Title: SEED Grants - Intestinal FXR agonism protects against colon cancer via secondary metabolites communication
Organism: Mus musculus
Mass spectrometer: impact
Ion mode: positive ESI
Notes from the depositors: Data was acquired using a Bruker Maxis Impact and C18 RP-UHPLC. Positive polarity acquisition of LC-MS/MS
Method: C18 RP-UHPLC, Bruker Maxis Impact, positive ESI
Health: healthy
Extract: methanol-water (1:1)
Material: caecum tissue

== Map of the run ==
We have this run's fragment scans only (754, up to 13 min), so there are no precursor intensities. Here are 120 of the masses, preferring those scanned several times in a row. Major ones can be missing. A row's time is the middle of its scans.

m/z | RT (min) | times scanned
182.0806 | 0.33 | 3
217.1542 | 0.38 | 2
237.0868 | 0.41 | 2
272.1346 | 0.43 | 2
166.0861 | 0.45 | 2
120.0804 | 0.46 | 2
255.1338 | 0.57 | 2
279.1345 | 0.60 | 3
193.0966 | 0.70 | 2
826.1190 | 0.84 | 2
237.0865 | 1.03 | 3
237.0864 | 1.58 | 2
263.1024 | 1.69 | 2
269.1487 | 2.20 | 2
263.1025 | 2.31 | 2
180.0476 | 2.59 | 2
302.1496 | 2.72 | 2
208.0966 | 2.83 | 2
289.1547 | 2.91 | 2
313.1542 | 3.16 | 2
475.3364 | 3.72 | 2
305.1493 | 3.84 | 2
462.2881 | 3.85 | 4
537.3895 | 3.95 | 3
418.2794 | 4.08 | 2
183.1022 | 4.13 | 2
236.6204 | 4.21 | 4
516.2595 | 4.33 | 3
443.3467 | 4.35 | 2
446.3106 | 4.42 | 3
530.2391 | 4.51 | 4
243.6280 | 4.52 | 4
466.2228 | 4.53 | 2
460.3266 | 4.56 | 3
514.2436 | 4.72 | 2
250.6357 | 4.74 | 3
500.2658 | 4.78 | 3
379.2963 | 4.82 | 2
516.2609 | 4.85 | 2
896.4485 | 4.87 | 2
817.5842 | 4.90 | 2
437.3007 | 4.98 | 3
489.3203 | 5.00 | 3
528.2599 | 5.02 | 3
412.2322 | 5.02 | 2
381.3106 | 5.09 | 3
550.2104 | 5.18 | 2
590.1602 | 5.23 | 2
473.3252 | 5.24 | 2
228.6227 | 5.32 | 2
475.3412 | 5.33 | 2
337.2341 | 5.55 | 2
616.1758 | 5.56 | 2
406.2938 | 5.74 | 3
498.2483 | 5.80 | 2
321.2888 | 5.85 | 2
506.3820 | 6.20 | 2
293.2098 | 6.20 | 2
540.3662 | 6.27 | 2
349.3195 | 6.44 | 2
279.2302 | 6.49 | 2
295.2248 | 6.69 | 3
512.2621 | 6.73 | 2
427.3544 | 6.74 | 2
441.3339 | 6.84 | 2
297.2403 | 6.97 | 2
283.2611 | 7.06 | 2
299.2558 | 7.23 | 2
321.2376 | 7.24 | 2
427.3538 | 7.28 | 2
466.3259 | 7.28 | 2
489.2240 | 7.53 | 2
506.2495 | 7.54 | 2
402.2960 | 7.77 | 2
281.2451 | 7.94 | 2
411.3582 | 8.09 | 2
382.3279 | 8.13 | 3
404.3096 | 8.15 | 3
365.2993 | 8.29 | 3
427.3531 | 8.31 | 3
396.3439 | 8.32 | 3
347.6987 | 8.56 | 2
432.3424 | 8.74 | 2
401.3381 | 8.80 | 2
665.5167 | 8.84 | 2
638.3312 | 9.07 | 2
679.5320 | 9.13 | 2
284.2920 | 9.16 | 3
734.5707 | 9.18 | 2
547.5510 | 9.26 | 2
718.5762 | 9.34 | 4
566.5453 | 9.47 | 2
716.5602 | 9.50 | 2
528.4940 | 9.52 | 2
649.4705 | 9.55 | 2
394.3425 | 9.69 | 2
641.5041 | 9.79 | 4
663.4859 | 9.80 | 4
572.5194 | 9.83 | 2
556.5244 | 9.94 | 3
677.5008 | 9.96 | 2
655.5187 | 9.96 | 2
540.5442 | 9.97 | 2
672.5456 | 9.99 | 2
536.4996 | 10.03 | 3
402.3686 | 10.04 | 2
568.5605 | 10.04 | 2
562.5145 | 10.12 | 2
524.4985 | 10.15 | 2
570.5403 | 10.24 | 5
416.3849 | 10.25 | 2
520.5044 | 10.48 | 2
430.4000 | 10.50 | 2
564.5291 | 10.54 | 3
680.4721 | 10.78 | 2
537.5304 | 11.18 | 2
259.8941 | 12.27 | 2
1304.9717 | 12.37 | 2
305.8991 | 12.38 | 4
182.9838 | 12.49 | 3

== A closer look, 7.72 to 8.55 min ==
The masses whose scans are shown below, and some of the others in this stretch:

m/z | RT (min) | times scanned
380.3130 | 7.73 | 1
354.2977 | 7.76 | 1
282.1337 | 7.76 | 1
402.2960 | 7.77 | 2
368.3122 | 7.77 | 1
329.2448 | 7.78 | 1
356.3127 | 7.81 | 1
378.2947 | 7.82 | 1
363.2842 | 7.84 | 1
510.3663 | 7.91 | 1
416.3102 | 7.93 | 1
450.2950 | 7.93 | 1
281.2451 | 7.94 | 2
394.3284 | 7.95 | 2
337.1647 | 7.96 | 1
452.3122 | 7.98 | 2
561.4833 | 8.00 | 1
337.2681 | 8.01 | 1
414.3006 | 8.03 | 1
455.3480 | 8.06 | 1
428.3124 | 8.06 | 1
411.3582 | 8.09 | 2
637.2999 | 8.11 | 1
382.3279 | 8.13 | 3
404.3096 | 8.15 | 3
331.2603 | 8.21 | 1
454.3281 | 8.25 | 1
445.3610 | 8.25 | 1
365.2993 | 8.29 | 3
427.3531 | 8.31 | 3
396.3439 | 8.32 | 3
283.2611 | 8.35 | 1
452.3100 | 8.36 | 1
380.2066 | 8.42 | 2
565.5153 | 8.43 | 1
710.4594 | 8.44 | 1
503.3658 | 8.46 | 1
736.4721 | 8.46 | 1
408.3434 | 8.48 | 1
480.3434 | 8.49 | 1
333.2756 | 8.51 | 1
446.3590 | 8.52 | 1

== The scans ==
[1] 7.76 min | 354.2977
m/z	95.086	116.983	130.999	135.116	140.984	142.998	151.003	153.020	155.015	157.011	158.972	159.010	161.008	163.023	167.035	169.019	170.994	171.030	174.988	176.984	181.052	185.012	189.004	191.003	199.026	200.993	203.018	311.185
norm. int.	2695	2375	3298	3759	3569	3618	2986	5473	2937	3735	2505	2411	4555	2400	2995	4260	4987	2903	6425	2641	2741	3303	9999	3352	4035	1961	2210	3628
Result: Ion formula probably C21H40NO3+. A better scan would help confirm this. Some main peaks are unassigned, so the spectrum may be mixed.

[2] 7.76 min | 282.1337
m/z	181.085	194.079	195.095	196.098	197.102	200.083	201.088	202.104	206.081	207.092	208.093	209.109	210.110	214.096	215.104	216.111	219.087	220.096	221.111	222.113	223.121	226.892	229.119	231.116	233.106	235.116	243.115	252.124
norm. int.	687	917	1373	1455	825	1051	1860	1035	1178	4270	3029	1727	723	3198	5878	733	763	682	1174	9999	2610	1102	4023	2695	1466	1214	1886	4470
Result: Mass differences fit CH2O to 252.124, C2H4O2 to 222.113.

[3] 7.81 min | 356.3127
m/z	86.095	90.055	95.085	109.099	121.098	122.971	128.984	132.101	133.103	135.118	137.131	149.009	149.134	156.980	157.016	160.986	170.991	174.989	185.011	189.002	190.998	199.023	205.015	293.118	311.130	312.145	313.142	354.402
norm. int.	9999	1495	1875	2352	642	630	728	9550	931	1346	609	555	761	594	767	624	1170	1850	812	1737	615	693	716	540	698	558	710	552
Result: Likely formula C21H41NO3 ([M+H]+, ion C21H42NO3+). Confidence 0.78. Likely class: Carboxylic acids and derivatives.
Peak assignments: 86.095 C5H12N+; 90.055 C3H8NO2+; 95.085 C7H11+; 109.099 C8H13+; 132.101 C6H14NO2+; 137.131 C10H17+; 149.134 C11H17+
Candidates for C21H41NO3 [M+H]+, with the chance of each: 3-methyl-2-(pentadecanoylamino)pentanoic acid, CCCCCCCCCCCCCCC(=O)NC(C(=O)O)C(C)CC: 12%; not listed: 88%

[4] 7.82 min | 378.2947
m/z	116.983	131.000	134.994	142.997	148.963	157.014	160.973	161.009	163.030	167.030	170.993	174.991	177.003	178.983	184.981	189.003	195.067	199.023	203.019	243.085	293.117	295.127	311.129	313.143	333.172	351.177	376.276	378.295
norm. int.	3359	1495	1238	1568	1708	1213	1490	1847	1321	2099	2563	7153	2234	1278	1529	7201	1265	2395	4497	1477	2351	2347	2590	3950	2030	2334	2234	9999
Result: Elutes with scan 3, and the two masses fit one molecule, C21H41NO3, as [M+H]+ there and [M+Na]+ here. The ion is then C21H41NNaO3+.

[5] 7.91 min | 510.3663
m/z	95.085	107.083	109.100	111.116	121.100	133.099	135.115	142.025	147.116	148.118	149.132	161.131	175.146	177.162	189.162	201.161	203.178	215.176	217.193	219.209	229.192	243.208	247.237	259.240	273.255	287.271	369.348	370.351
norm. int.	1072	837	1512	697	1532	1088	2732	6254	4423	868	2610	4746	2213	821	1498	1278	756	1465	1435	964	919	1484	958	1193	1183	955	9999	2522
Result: C29H52NO4P, [M+H]+: CC(C)CCCC(C)C1CCC2C3CC=C4CC(OP(=O)(O)OCCN)CCC4(C)C3CCC12C or an isomer (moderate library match).
Peak assignments: 95.085 C7H11+; 109.100 C8H13+; 111.116 C8H15+; 121.100 C9H13+; 133.099 C10H13+; 135.115 C10H15+; 142.025 C2H9NO4P+; 147.116 C11H15+; 149.132 C11H17+; 161.131 C12H17+; 175.146 C13H19+; 189.162 C14H21+; 201.161 C15H21+; 203.178 C15H23+; 215.176 C16H23+; 217.193 C16H25+; 219.209 C16H27+; 229.192 C17H25+; 243.208 C18H27+; 259.240 C19H31+; 273.255 C20H33+; 287.271 C21H35+; 369.348 C27H45+

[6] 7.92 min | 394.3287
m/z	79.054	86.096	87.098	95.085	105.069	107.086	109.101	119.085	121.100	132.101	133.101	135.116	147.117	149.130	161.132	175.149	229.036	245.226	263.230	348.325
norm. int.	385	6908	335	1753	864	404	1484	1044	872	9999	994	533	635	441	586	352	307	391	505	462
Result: FA 18:2 amide of leucine, C24H43NO3, [M+H]+ (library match).
Peak assignments: 79.054 C6H7+; 86.096 C5H12N+; 95.085 C7H11+; 105.069 C8H9+; 107.086 C8H11+; 109.101 C8H13+; 119.085 C9H11+; 121.100 C9H13+; 132.101 C6H14NO2+; 135.116 C10H15+; 147.117 C11H15+; 149.130 C11H17+; 161.132 C12H17+; 175.149 C13H19+; 245.226 C18H29+; 348.325 C23H42NO+ (CH2O2 lost)

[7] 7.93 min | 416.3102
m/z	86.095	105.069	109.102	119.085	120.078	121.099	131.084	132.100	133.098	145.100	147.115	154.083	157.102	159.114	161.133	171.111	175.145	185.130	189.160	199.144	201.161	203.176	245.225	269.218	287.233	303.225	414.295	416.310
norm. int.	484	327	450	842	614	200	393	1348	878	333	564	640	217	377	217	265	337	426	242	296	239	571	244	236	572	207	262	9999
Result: Comes out with scan 6, and together they fit one molecule, C24H43NO3, as [M+H]+ there and [M+Na]+ here. A weak lead: FA 18:2 amide of leucine, C24H43NO3, [M+Na]+. Confidence 0.56.
Peak assignments: 86.095 C5H12N+; 109.102 C8H13+; 119.085 C9H11+; 120.078 C6H11NNa+; 132.100 C6H14NO2+; 145.100 C11H13+; 154.083 C6H13NNaO2+; 161.133 C12H17+; 303.225 C18H32NaO2+; 416.310 C24H43NNaO3+ (precursor)

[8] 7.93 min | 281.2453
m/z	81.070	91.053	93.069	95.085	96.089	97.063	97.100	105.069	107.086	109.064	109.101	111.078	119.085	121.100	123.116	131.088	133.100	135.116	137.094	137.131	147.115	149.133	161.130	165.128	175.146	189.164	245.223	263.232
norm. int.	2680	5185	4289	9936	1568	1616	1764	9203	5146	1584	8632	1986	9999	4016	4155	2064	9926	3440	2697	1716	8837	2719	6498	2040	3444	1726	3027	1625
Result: Composition C18H33O2+; not identified further. Confidence 1.00.
Peak assignments: 81.070 C6H9+; 91.053 C7H7+; 93.069 C7H9+; 95.085 C7H11+; 97.063 C6H9O+; 97.100 C7H13+; 105.069 C8H9+; 107.086 C8H11+; 109.064 C7H9O+; 109.101 C8H13+; 111.078 C7H11O+; 119.085 C9H11+; 121.100 C9H13+; 123.116 C9H15+; 133.100 C10H13+; 135.116 C10H15+; 137.094 C9H13O+; 137.131 C10H17+; 147.115 C11H15+; 149.133 C11H17+; 165.128 C11H17O+; 245.223 C18H29+ (2 H2O lost)

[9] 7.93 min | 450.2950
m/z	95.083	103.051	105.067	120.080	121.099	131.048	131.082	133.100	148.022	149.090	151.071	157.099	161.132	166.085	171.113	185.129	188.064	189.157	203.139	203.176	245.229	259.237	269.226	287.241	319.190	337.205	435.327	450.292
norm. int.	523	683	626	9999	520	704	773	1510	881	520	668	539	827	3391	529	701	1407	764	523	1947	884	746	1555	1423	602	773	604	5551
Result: Likely formula C27H41NO3 ([M+Na]+, ion C27H41NNaO3+). Confidence 0.89. Likely class: Carboxylic acids and derivatives. This ion alone may not settle the call.
Peak assignments: 120.080 C8H10N+; 131.048 C9H7O+; 133.100 C10H13+; 151.071 C7H12NaO2+; 161.132 C12H17+; 166.085 C9H12NO2+; 203.139 C12H20NaO+; 269.226 C20H29+; 450.292 C27H41NNaO3+ (precursor)

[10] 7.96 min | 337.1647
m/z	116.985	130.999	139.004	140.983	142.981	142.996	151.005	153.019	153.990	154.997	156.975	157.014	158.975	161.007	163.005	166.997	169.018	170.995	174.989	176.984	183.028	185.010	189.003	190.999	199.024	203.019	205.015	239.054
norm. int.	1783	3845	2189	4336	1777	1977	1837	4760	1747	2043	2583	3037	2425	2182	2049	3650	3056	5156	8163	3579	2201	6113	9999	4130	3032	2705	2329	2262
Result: Likely metal adduct ion. Confidence 0.71.

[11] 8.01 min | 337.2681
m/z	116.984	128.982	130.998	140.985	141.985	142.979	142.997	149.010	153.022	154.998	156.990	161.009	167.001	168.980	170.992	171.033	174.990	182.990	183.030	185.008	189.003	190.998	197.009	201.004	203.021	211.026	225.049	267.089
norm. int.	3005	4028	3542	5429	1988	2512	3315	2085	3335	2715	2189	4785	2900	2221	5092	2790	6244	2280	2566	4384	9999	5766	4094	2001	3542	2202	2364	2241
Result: Composition C19H38NaO3+; not identified further. This ion alone may not settle the call. Some main peaks are unassigned, so the spectrum may be mixed.

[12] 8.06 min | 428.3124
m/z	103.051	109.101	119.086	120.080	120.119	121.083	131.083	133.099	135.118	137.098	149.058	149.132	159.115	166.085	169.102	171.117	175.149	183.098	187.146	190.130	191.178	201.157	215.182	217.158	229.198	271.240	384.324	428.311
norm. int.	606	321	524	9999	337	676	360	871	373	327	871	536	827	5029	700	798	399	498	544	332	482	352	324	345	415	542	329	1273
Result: [M+H]+ of C27H41NO3. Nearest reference: FA 18:2 amide of phenylalanine; the fit is partial. Double-bond position and branching are not determined.
Peak assignments: 109.101 C8H13+; 119.086 C9H11+; 120.080 C8H10N+; 133.099 C10H13+; 135.118 C10H15+; 149.058 C9H9O2+; 149.132 C11H17+; 166.085 C9H12NO2+; 175.149 C13H19+; 428.311 C27H42NO3+ (precursor)

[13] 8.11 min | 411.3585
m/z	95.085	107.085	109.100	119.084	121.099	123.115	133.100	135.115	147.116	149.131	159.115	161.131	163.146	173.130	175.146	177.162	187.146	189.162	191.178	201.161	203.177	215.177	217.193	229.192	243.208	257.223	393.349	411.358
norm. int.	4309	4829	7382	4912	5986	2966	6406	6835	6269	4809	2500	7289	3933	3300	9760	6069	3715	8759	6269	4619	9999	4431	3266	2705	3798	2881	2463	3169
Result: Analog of Soyaspongenol C (CC1(C)C=CC2(C)CCC3(C)C(=CCC4C5(C)CCC(O)C(C)(CO)C5CCC43C)C2C1); mass difference -30.0106, -CH2O. Ion C29H47O+, neutral C29H46O. The formula is firmer than the structure.
Peak assignments: 95.085 C7H11+; 107.085 C8H11+; 109.100 C8H13+; 119.084 C9H11+; 121.099 C9H13+; 123.115 C9H15+; 133.100 C10H13+; 135.115 C10H15+; 147.116 C11H15+; 149.131 C11H17+; 159.115 C12H15+; 161.131 C12H17+; 163.146 C12H19+; 173.130 C13H17+; 175.146 C13H19+; 177.162 C13H21+; 187.146 C14H19+; 189.162 C14H21+; 191.178 C14H23+; 201.161 C15H21+; 203.177 C15H23+; 215.177 C16H23+; 217.193 C16H25+; 229.192 C17H25+; 257.223 C19H29+; 393.349 C29H45+ (H2O lost); 411.358 C29H47O+ (precursor)

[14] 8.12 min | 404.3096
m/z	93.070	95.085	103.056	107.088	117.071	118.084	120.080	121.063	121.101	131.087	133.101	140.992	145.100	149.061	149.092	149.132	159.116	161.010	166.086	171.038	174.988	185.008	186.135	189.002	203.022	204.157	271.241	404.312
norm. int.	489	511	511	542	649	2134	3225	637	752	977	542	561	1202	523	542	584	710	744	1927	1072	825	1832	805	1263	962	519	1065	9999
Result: Tentatively Phe-C16:0, CCCCCCCCCCCCCCCC(=O)NC(Cc1ccccc1)C(=O)O or a related isomer (C25H41NO3, [M+H]+). A better scan would help confirm this. Confidence 0.52.
Peak assignments: 93.070 C7H9+; 95.085 C7H11+; 117.071 C9H9+; 118.084 C5H12NO2+; 120.080 C8H10N+; 121.063 C8H9O+; 121.101 C9H13+; 131.087 C10H11+; 133.101 C10H13+; 145.100 C11H13+; 149.061 C9H9O2+; 149.132 C11H17+; 159.116 C12H15+; 166.086 C9H12NO2+; 204.157 C10H22NO3+; 271.241 C20H31+; 404.312 C25H42NO3+ (precursor)

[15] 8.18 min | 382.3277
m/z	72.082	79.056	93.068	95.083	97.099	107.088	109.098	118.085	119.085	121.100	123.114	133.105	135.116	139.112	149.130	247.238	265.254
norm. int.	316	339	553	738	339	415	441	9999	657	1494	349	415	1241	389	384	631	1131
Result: A weak lead: FA 18:1 amide of norvaline, C23H43NO3, [M+H]+. Confidence 0.55.
Peak assignments: 93.068 C7H9+; 118.085 C5H12NO2+; 119.085 C9H11+; 121.100 C9H13+; 135.116 C10H15+; 247.238 C18H31+; 265.254 C18H33O+

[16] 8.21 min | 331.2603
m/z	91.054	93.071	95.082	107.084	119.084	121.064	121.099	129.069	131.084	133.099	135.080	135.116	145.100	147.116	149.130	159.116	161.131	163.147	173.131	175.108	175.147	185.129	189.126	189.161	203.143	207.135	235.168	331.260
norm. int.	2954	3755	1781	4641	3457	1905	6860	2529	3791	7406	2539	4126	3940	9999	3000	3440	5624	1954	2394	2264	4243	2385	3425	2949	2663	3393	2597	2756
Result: Composition C22H35O2+; not identified further. Confidence 1.00.
Peak assignments: 91.054 C7H7+; 93.071 C7H9+; 107.084 C8H11+; 119.084 C9H11+; 121.064 C8H9O+; 121.099 C9H13+; 129.069 C10H9+; 131.084 C10H11+; 133.099 C10H13+; 135.080 C9H11O+; 135.116 C10H15+; 145.100 C11H13+; 147.116 C11H15+; 149.130 C11H17+; 159.116 C12H15+; 161.131 C12H17+; 163.147 C12H19+; 173.131 C13H17+; 175.147 C13H19+; 189.126 C13H17O+; 189.161 C14H21+; 203.143 C14H19O+; 207.135 C13H19O2+; 235.168 C15H23O2+ (C7H12 lost); 331.260 C22H35O2+ (precursor)

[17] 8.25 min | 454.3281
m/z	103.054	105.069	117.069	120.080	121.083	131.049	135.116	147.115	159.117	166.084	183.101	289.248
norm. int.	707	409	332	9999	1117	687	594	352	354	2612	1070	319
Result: Likely formula C29H43NO3 ([M+H]+, ion C29H44NO3+). Confidence 0.94. Likely class: Carboxylic acids and derivatives.
Peak assignments: 103.054 C8H7+; 105.069 C8H9+; 120.080 C8H10N+; 131.049 C9H7O+; 135.116 C10H15+; 166.084 C9H12NO2+; 183.101 C10H15O3+

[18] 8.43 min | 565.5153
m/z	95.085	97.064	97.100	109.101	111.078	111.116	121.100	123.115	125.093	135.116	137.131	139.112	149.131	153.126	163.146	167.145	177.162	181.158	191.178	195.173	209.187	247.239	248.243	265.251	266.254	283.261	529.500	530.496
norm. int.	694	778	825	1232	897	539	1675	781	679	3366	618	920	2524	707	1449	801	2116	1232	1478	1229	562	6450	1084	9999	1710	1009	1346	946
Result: Composition C36H69O4+; not identified further. Confidence 1.00.
Peak assignments: 95.085 C7H11+; 97.064 C6H9O+; 97.100 C7H13+; 109.101 C8H13+; 111.078 C7H11O+; 111.116 C8H15+; 121.100 C9H13+; 123.115 C9H15+; 135.116 C10H15+; 137.131 C10H17+; 139.112 C9H15O+; 149.131 C11H17+; 153.126 C10H17O+; 163.146 C12H19+; 177.162 C13H21+; 181.158 C12H21O+; 191.178 C14H23+; 195.173 C13H23O+; 209.187 C14H25O+; 247.239 C18H31+; 265.251 C18H33O+; 283.261 C18H35O2+; 529.500 C36H65O2+ (2 H2O lost)

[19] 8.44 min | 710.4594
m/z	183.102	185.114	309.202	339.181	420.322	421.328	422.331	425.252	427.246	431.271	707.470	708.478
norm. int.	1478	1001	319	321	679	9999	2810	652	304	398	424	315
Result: Formula candidates: C35H69NO11P+ 0.14.

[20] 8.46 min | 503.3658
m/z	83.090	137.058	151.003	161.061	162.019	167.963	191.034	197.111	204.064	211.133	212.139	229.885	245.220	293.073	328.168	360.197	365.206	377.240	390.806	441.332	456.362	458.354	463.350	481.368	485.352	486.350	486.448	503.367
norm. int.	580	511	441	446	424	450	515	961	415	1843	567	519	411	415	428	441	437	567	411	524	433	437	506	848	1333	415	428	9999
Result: Formula candidates: C26H51N2O7+ 0.57. If right, neutral C26H50N2O7, [M+H]+. Under C26H51N2O7+: assigned ions: 485.352 C26H49N2O6+, 441.332 C24H45N2O5+, 360.197 C17H30NO7+, 245.220 C13H29N2O2+, 211.133 C12H19O3+, 204.064 C11H10NO3+, 197.111 C6H17N2O5+, 191.034 C10H7O4+, 137.058 C8H9O2+. Mass differences fit H2O to 485.352.

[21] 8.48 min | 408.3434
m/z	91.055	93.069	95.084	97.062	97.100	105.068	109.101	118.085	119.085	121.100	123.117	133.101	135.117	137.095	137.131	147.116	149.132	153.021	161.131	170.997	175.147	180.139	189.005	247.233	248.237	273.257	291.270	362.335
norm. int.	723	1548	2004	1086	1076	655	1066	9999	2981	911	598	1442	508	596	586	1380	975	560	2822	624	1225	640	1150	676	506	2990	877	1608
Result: Likely formula C25H45NO3 ([M+H]+, ion C25H46NO3+). Confidence 0.77.
Peak assignments: 91.055 C7H7+; 93.069 C7H9+; 95.084 C7H11+; 97.100 C7H13+; 105.068 C8H9+; 109.101 C8H13+; 118.085 C5H12NO2+; 119.085 C9H11+; 121.100 C9H13+; 123.117 C9H15+; 133.101 C10H13+; 135.117 C10H15+; 137.095 C9H13O+; 137.131 C10H17+; 147.116 C11H15+; 149.132 C11H17+; 161.131 C12H17+; 175.147 C13H19+; 180.139 C11H18NO+; 248.237 C17H30N+; 273.257 C20H33+

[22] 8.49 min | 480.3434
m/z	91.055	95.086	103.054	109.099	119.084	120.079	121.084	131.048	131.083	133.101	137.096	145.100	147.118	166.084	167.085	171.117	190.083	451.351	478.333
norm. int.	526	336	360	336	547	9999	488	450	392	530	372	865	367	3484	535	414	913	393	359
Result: Likely formula C31H45NO3 ([M+H]+, ion C31H46NO3+). Confidence 0.96.
Peak assignments: 91.055 C7H7+; 119.084 C9H11+; 120.079 C8H10N+; 131.048 C9H7O+; 133.101 C10H13+; 145.100 C11H13+; 166.084 C9H12NO2+; 171.117 C13H15+

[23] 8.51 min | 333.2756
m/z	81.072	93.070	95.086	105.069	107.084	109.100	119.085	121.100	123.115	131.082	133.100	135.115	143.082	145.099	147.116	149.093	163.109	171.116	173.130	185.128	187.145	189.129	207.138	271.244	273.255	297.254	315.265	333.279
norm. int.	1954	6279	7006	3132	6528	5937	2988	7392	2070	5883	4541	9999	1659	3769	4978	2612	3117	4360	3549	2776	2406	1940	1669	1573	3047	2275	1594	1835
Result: Composition C22H37O2+; not identified further. Confidence 0.99.
Peak assignments: 93.070 C7H9+; 95.086 C7H11+; 105.069 C8H9+; 107.084 C8H11+; 109.100 C8H13+; 119.085 C9H11+; 121.100 C9H13+; 123.115 C9H15+; 133.100 C10H13+; 135.115 C10H15+; 145.099 C11H13+; 147.116 C11H15+; 163.109 C11H15O+; 171.116 C13H15+; 207.138 C13H19O2+; 271.244 C20H31+ (C2H6O2 lost); 273.255 C20H33+ (C2H4O2 lost); 297.254 C22H33+ (2 H2O lost); 315.265 C22H35O+ (H2O lost); 333.279 C22H37O2+ (precursor)

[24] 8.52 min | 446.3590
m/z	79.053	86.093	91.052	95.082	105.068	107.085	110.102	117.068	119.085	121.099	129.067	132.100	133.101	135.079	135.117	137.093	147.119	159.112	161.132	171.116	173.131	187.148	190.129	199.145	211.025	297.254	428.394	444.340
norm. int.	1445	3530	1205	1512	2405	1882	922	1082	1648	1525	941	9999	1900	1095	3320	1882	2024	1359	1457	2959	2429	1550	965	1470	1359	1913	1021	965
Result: Likely formula C28H47NO3 ([M+H]+, ion C28H48NO3+). Confidence 0.76.
Peak assignments: 79.053 C6H7+; 91.052 C7H7+; 105.068 C8H9+; 107.085 C8H11+; 117.068 C9H9+; 119.085 C9H11+; 121.099 C9H13+; 132.100 C6H14NO2+; 135.079 C9H11O+; 135.117 C10H15+; 161.132 C12H17+; 171.116 C13H15+; 173.131 C13H17+; 187.148 C14H19+; 297.254 C22H33+

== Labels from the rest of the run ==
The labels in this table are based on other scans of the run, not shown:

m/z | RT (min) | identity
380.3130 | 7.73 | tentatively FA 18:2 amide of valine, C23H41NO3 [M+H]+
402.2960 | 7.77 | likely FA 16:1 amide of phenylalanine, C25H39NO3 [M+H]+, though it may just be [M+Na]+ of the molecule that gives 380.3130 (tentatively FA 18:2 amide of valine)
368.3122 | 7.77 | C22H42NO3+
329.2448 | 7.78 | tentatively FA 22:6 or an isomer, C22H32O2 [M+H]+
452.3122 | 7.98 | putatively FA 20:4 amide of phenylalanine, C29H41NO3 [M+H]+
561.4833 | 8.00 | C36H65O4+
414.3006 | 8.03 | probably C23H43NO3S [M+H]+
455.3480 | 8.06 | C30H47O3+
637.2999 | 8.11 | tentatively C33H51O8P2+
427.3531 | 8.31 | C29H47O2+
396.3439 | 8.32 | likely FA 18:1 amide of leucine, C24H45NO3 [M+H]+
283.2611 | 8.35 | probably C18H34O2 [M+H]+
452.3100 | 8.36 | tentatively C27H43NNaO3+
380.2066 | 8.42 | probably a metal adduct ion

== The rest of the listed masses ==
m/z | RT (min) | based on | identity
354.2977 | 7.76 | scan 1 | tentatively C21H40NO3+ (the spectrum may be mixed)
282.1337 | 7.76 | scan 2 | unknown
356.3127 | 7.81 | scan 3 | probably C21H41NO3 [M+H]+
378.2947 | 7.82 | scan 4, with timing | probably [M+Na]+ of the molecule that gives 356.3127 (C21H41NO3)
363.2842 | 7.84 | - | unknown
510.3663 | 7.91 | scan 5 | tentatively CC(C)CCCC(C)C1CCC2C3CC=C4CC(OP(=O)(O)OCCN)CCC4(C)C3CCC12C or an isomer, C29H52NO4P [M+H]+
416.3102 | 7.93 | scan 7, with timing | probably [M+Na]+ of the molecule that gives 394.3284 (putatively FA 18:2 amide of leucine)
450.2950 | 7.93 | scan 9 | probably C27H41NO3 [M+Na]+
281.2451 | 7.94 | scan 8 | C18H33O2+
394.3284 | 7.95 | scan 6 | putatively FA 18:2 amide of leucine, C24H43NO3 [M+H]+
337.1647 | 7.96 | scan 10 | probably a metal adduct ion
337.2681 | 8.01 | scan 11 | probably C19H38NaO3+ (the spectrum may be mixed)
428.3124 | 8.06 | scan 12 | tentatively FA 18:2 amide of phenylalanine or an isomer, C27H41NO3 [M+H]+
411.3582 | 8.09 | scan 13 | C29H47O+
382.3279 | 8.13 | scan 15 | tentatively FA 18:1 amide of norvaline, C23H43NO3 [M+H]+
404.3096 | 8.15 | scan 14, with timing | tentatively Phe-C16:0 or an isomer, C25H41NO3 [M+H]+, though it may just be [M+Na]+ of the molecule that gives 382.3279 (tentatively FA 18:1 amide of norvaline)
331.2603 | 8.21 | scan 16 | C22H35O2+
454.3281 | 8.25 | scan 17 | probably C29H43NO3 [M+H]+
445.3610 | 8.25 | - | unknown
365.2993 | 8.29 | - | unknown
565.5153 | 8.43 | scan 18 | C36H69O4+
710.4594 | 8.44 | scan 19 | unknown
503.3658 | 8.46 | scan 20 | unknown
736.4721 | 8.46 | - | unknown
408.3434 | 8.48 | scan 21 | probably C25H45NO3 [M+H]+
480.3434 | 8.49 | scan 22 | probably C31H45NO3 [M+H]+
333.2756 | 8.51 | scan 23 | C22H37O2+
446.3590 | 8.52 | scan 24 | probably C28H47NO3 [M+H]+

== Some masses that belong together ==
- At 7.81 min, 2 masses probably come from one molecule, C21H41NO3: 356.3127 [M+H]+ and 378.2947 [M+Na]+.
- At 7.95 min, 2 masses probably come from one molecule, putatively FA 18:2 amide of leucine (C24H43NO3): 394.3284 [M+H]+ and 416.3102 [M+Na]+.